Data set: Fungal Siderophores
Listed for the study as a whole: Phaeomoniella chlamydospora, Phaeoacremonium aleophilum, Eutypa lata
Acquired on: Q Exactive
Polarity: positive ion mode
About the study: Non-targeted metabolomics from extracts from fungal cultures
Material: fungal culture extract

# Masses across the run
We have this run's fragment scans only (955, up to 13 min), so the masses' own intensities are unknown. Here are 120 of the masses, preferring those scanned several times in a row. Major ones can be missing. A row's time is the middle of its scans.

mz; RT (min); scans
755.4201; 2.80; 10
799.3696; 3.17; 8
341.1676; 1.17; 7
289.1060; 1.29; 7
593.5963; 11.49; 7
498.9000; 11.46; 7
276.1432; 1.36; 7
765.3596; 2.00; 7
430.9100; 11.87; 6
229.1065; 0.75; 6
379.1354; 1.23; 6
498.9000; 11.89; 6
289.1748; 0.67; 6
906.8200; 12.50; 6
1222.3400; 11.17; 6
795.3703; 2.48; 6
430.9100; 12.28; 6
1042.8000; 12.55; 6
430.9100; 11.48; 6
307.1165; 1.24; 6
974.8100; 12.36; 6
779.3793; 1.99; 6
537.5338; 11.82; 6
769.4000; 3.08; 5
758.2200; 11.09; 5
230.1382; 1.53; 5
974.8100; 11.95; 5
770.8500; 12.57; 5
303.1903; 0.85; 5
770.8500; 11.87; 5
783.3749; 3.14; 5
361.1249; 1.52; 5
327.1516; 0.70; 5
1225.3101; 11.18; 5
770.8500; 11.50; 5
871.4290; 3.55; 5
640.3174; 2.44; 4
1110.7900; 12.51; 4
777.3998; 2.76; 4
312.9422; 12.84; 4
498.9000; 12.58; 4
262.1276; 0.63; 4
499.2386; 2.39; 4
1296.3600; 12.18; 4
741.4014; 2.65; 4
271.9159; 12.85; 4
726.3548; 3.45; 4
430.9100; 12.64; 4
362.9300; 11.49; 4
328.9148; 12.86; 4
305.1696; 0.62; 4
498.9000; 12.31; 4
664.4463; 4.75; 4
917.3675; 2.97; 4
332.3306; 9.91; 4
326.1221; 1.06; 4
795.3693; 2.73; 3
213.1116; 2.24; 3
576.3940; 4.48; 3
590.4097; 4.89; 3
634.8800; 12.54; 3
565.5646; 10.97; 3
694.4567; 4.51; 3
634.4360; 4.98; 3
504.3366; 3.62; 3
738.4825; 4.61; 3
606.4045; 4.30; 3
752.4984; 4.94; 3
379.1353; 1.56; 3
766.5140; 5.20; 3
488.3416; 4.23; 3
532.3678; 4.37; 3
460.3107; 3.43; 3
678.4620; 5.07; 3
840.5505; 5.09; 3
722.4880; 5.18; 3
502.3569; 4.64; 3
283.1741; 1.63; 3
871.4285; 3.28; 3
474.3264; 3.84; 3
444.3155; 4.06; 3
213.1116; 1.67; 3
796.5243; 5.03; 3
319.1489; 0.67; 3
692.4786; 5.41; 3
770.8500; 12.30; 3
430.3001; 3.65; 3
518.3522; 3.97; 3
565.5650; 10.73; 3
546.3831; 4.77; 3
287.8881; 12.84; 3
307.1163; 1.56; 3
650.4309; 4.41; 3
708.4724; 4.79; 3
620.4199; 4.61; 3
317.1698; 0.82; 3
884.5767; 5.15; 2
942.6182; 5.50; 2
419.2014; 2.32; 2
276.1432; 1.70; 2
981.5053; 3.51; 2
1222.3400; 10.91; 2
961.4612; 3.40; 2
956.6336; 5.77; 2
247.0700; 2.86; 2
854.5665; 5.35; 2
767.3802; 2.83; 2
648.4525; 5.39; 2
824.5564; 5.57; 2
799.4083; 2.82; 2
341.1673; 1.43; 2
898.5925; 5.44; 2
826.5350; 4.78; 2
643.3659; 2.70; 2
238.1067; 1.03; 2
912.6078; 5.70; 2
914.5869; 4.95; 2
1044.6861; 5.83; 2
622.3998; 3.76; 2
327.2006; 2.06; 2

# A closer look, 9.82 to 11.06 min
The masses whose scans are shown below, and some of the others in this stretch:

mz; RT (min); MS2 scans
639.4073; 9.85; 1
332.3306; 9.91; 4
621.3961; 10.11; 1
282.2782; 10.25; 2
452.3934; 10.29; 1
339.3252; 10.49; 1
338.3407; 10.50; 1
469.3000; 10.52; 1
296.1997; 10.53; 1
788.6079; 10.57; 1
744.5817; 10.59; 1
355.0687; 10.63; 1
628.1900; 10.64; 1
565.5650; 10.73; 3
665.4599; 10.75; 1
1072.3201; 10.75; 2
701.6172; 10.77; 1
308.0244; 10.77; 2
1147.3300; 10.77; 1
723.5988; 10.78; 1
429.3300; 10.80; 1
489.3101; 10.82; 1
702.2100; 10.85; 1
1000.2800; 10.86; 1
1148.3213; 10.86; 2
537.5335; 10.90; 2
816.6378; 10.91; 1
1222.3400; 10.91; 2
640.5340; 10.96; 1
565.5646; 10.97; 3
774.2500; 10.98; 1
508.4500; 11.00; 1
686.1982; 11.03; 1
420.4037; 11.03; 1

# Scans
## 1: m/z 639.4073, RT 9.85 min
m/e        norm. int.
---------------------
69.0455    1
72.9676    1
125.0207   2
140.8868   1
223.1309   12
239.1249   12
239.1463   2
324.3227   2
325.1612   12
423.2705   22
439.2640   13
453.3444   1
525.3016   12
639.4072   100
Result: Ion C33H60NaO10+, likely [M+Na]+ of C33H60O10; structure open.
Peaks:
- 125.0207 C4H6NaO3+
- 223.1309 C11H20NaO3+
- 239.1249 C11H20NaO4+
- 325.1612 C15H26NaO6+
- 423.2705 C22H40NaO6+
- 439.2640 C22H40NaO7+
- 525.3016 C26H46NaO9+ loss of C7H14O
- 639.4072 C33H60NaO10+ precursor

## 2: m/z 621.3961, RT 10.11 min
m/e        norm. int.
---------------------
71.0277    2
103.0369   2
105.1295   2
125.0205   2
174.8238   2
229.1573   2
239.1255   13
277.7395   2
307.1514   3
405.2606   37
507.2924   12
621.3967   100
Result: Ion C33H58NaO9+, likely [M+Na]+ of C33H58O9; structure open.
Peaks:
- 125.0205 C4H6NaO3+
- 229.1573 C16H21O+
- 239.1255 C11H20NaO4+
- 307.1514 C15H24NaO5+
- 405.2606 C22H38NaO5+
- 507.2924 C26H44NaO8+ loss of C7H14O
- 621.3967 C33H58NaO9+ precursor

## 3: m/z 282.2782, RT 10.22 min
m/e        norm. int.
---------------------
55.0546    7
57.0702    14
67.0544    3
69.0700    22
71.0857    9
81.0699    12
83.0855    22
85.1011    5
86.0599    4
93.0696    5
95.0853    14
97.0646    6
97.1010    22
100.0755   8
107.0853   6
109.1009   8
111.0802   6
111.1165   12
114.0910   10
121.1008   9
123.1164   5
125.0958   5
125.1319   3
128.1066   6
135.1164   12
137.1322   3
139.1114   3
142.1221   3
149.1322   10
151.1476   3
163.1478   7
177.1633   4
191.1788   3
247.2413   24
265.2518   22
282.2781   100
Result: A weak lead: FA 18:1 amide, C18H35NO, [M+H]+.
Peaks:
- 55.0546 C4H7+
- 57.0702 C4H9+
- 67.0544 C5H7+
- 69.0700 C5H9+
- 71.0857 C5H11+
- 81.0699 C6H9+
- 83.0855 C6H11+ loss of C12H25NO
- 85.1011 C6H13+ loss of C12H23NO
- 86.0599 C4H8NO+ loss of C14H28
- 93.0696 C7H9+
- 95.0853 C7H11+ loss of C11H25NO
- 97.0646 C6H9O+ loss of C12H27N
- 97.1010 C7H13+ loss of C11H23NO
- 100.0755 C5H10NO+ loss of C13H26
- 107.0853 C8H11+
- 109.1009 C8H13+ loss of C10H23NO
- 111.0802 C7H11O+ loss of C11H25N
- 111.1165 C8H15+ loss of C10H21NO
- 114.0910 C6H12NO+ loss of C12H24
- 121.1008 C9H13+
- 123.1164 C9H15+ loss of C9H21NO
- 125.0958 C8H13O+ loss of C10H23N
- 125.1319 C9H17+ loss of C9H19NO
- 128.1066 C7H14NO+ loss of C11H22
- 135.1164 C10H15+
- 137.1322 C10H17+ loss of C8H19NO
- 139.1114 C9H15O+ loss of C9H21N
- 142.1221 C8H16NO+ loss of C10H20
- 149.1322 C11H17+
- 151.1476 C11H19+ loss of C7H17NO
- 247.2413 C18H31+ loss of H2O + NH3
- 265.2518 C18H33O+ loss of NH3
- 282.2781 C18H36NO+ precursor

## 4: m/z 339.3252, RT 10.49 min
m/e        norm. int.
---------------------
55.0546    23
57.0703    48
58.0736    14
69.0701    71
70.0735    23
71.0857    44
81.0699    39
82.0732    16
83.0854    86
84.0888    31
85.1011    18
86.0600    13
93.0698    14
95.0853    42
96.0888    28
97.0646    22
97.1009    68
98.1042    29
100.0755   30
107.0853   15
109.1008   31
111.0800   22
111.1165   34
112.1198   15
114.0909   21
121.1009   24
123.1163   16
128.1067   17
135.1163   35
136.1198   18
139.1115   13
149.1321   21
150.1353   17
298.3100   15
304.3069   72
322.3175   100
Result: The ion is C22H43O2+.
Peaks:
- 55.0546 C4H7+
- 57.0703 C4H9+
- 69.0701 C5H9+
- 71.0857 C5H11+
- 81.0699 C6H9+
- 83.0854 C6H11+
- 85.1011 C6H13+
- 93.0698 C7H9+
- 95.0853 C7H11+
- 97.0646 C6H9O+
- 97.1009 C7H13+
- 107.0853 C8H11+
- 109.1008 C8H13+
- 111.0800 C7H11O+
- 111.1165 C8H15+
- 121.1009 C9H13+
- 123.1163 C9H15+
- 135.1163 C10H15+
- 139.1115 C9H15O+
- 149.1321 C11H17+

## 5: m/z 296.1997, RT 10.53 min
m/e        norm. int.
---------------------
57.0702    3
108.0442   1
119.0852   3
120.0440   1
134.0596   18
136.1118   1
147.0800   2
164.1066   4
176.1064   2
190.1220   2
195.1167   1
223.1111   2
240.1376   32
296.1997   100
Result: The ion is C20H26NO+.
Peaks:
- 57.0702 C4H9+
- 119.0852 C9H11+ loss of C11H15NO
- 134.0596 C8H8NO+ loss of C12H18
- 147.0800 C10H11O+ loss of C10H15N
- 164.1066 C10H14NO+ loss of C10H12
- 176.1064 C11H14NO+ loss of C9H12
- 190.1220 C12H16NO+ loss of C8H10
- 223.1111 C16H15O+ loss of C4H11N
- 240.1376 C16H18NO+ loss of C4H8
- 296.1997 C20H26NO+ precursor

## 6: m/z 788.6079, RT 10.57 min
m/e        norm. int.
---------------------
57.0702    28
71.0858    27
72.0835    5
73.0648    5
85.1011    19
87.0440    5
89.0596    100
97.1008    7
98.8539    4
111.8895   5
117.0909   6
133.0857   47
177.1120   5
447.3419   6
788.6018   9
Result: Ion C40H86NO13+, likely [M+NH4]+ of C40H82O13; structure open.
Peaks:
- 57.0702 C4H9+
- 71.0858 C5H11+
- 73.0648 C4H9O+
- 85.1011 C6H13+
- 87.0440 C4H7O2+
- 89.0596 C4H9O2+
- 97.1008 C7H13+
- 117.0909 C6H13O2+
- 133.0857 C6H13O3+
- 177.1120 C8H17O4+
- 788.6018 C40H86NO13+ precursor

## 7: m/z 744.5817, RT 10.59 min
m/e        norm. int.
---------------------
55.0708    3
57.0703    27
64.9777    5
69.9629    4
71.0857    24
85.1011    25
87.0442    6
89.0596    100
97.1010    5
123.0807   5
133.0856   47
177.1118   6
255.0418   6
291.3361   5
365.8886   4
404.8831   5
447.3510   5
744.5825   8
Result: Tentatively CCCCCCCCCCCCCCCCOCCOCCOCCOCCOCCOCCOCCOCCOCCOCCOCCO or a related isomer (C38H78O12, [M+NH4]+).
Peaks:
- 57.0703 C4H9+
- 71.0857 C5H11+
- 85.1011 C6H13+
- 87.0442 C4H7O2+
- 89.0596 C4H9O2+
- 97.1010 C7H13+
- 123.0807 C8H11O+
- 133.0856 C6H13O3+
- 177.1118 C8H17O4+
- 744.5825 C38H82NO12+ precursor

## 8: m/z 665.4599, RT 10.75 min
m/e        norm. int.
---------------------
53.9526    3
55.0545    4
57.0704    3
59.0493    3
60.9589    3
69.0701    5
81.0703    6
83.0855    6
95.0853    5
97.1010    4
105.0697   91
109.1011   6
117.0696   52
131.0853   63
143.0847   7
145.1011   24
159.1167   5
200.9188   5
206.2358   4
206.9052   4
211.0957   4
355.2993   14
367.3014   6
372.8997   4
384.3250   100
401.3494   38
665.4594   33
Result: Low-mass fragments fit 159.1167 C12H15+, 145.1011 C11H13+, 143.0847 C11H11+, 131.0853 C10H11+, 117.0696 C9H9+, 109.1011 C8H13+, 105.0697 C8H9+, 83.0855 C6H11+, 81.0703 C6H9+.

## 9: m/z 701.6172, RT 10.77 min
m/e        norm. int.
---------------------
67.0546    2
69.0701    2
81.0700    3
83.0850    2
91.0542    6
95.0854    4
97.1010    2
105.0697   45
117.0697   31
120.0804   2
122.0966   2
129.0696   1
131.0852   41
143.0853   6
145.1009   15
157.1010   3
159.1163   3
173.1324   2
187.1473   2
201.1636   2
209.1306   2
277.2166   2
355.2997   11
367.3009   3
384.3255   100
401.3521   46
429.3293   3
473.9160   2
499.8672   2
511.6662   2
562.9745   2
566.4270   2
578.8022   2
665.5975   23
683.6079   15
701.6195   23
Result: Tentatively CCCCCCC(O)CCCCCCCCCCC(=O)NCc1cccc(CNC(=O)CCCCCCCCCCC(O)CCCCCC)c1 or a related isomer (C44H80N2O4, [M+H]+).
Peaks:
- 91.0542 C7H7+
- 105.0697 C8H9+
- 117.0697 C9H9+
- 131.0852 C10H11+
- 143.0853 C11H11+
- 145.1009 C11H13+
- 355.2997 C25H39O+
- 384.3255 C26H42NO+
- 401.3521 C26H45N2O+
- 665.5975 C44H77N2O2+ loss of 2 H2O
- 683.6079 C44H79N2O3+ loss of H2O
- 701.6195 C44H81N2O4+ precursor

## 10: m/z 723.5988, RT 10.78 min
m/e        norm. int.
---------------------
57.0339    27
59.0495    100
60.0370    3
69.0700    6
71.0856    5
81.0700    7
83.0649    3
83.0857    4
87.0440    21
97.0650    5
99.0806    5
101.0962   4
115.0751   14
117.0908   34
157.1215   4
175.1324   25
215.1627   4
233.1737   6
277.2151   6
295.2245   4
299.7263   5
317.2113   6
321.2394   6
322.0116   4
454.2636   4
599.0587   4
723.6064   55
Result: Comes out with scan 9, and together they fit one molecule, C44H80N2O4, as [M+H]+ there and [M+Na]+ here. Without that clue: Low-mass fragments fit 117.0908 C6H13O2+, 115.0751 C6H11O2+, 97.0650 C6H9O+, 87.0440 C4H7O2+, 81.0700 C6H9+, 71.0856 C5H11+, 69.0700 C5H9+, 59.0495 C3H7O+, 57.0339 C3H5O+.

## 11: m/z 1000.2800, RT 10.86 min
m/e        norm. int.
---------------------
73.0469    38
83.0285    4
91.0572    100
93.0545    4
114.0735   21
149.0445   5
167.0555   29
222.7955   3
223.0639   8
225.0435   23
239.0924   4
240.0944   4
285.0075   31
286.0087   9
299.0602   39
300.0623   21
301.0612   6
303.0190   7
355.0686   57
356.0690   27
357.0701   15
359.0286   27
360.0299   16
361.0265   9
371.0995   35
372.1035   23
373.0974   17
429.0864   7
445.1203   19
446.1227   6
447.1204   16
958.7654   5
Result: Reads as siloxane background ion.

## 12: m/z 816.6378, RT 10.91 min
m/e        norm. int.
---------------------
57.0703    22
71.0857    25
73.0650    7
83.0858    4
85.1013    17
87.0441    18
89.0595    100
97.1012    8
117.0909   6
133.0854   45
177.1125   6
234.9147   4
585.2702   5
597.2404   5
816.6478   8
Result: Ion C42H90NO13+, likely [M+NH4]+ of C42H86O13; structure open.
Chance of each structure for C42H86O13 [M+NH4]+:
- CCCCCCCCCCCCCCCCCCOCCOCCOCCOCCOCCOCCOCCOCCOCCOCCOCCOCCO 49%
- none of these 51%
Peaks:
- 57.0703 C4H9+
- 71.0857 C5H11+
- 73.0650 C4H9O+
- 85.1013 C6H13+
- 87.0441 C4H7O2+
- 89.0595 C4H9O2+
- 97.1012 C7H13+
- 117.0909 C6H13O2+
- 133.0854 C6H13O3+
- 177.1125 C8H17O4+
- 816.6478 C42H90NO13+ precursor

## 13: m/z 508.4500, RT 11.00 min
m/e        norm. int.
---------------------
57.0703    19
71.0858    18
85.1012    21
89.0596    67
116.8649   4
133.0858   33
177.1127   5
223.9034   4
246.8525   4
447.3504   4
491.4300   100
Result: Low-mass fragments fit 133.0858 C6H13O3+, 89.0596 C4H9O2+, 85.1012 C6H13+, 71.0858 C5H11+, 57.0703 C4H9+.

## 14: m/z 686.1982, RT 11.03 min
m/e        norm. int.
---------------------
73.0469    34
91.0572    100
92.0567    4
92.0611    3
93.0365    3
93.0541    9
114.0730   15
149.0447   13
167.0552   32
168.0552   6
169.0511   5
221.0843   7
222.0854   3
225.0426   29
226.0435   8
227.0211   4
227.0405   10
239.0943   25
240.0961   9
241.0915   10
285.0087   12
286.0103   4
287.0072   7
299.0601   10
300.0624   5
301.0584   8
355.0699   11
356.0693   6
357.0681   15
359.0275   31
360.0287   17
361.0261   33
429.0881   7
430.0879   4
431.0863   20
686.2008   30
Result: Reads as siloxane background ion.

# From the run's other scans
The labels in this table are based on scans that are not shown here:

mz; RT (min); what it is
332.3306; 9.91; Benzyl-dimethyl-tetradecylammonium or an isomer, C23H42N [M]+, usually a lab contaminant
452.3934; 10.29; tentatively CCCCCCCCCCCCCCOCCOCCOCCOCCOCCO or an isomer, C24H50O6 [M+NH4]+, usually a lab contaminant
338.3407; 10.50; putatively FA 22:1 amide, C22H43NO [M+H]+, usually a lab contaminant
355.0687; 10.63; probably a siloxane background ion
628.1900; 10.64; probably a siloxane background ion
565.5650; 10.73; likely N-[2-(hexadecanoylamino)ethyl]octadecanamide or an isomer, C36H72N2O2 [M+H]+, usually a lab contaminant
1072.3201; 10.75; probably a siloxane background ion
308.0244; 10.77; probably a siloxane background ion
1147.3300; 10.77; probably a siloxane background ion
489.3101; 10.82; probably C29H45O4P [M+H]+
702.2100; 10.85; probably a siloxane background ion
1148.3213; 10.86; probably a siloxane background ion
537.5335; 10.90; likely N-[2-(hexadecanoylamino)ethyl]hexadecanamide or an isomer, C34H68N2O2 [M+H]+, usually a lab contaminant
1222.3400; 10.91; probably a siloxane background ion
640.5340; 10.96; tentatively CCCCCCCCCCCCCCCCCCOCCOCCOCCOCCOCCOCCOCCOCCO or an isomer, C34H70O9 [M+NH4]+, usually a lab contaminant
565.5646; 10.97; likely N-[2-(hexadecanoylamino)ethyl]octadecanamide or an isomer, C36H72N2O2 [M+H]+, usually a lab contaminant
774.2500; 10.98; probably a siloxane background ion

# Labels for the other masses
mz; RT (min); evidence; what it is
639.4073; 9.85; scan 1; probably C33H60O10 [M+Na]+
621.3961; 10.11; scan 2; probably C33H58O9 [M+Na]+
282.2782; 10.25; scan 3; tentatively FA 18:1 amide, C18H35NO [M+H]+, usually a lab contaminant
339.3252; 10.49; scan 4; C22H43O2+
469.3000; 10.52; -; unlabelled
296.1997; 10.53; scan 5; C20H26NO+
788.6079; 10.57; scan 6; probably C40H82O13 [M+NH4]+
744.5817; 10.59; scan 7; tentatively CCCCCCCCCCCCCCCCOCCOCCOCCOCCOCCOCCOCCOCCOCCOCCOCCO or an isomer, C38H78O12 [M+NH4]+, usually a lab contaminant
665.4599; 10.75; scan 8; unlabelled
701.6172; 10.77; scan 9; tentatively CCCCCCC(O)CCCCCCCCCCC(=O)NCc1cccc(CNC(=O)CCCCCCCCCCC(O)CCCCCC)c1 or an isomer, C44H80N2O4 [M+H]+, usually a lab contaminant
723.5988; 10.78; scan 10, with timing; probably [M+Na]+ of the molecule that gives 701.6172 (C44H80N2O4), usually a lab contaminant
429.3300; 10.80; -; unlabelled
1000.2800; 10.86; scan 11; probably a siloxane background ion
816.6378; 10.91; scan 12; probably C42H86O13 [M+NH4]+
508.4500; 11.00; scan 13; unlabelled
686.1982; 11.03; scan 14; probably a siloxane background ion
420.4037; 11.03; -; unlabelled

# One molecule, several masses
- At 10.77 min, 2 masses probably come from one molecule, tentatively CCCCCCC(O)CCCCCCCCCCC(=O)NCc1cccc(CNC(=O)CCCCCCCCCCC(O)CCCCCC)c1 or an isomer (C44H80N2O4), usually a lab contaminant: 701.6172 [M+H]+ and 723.5988 [M+Na]+.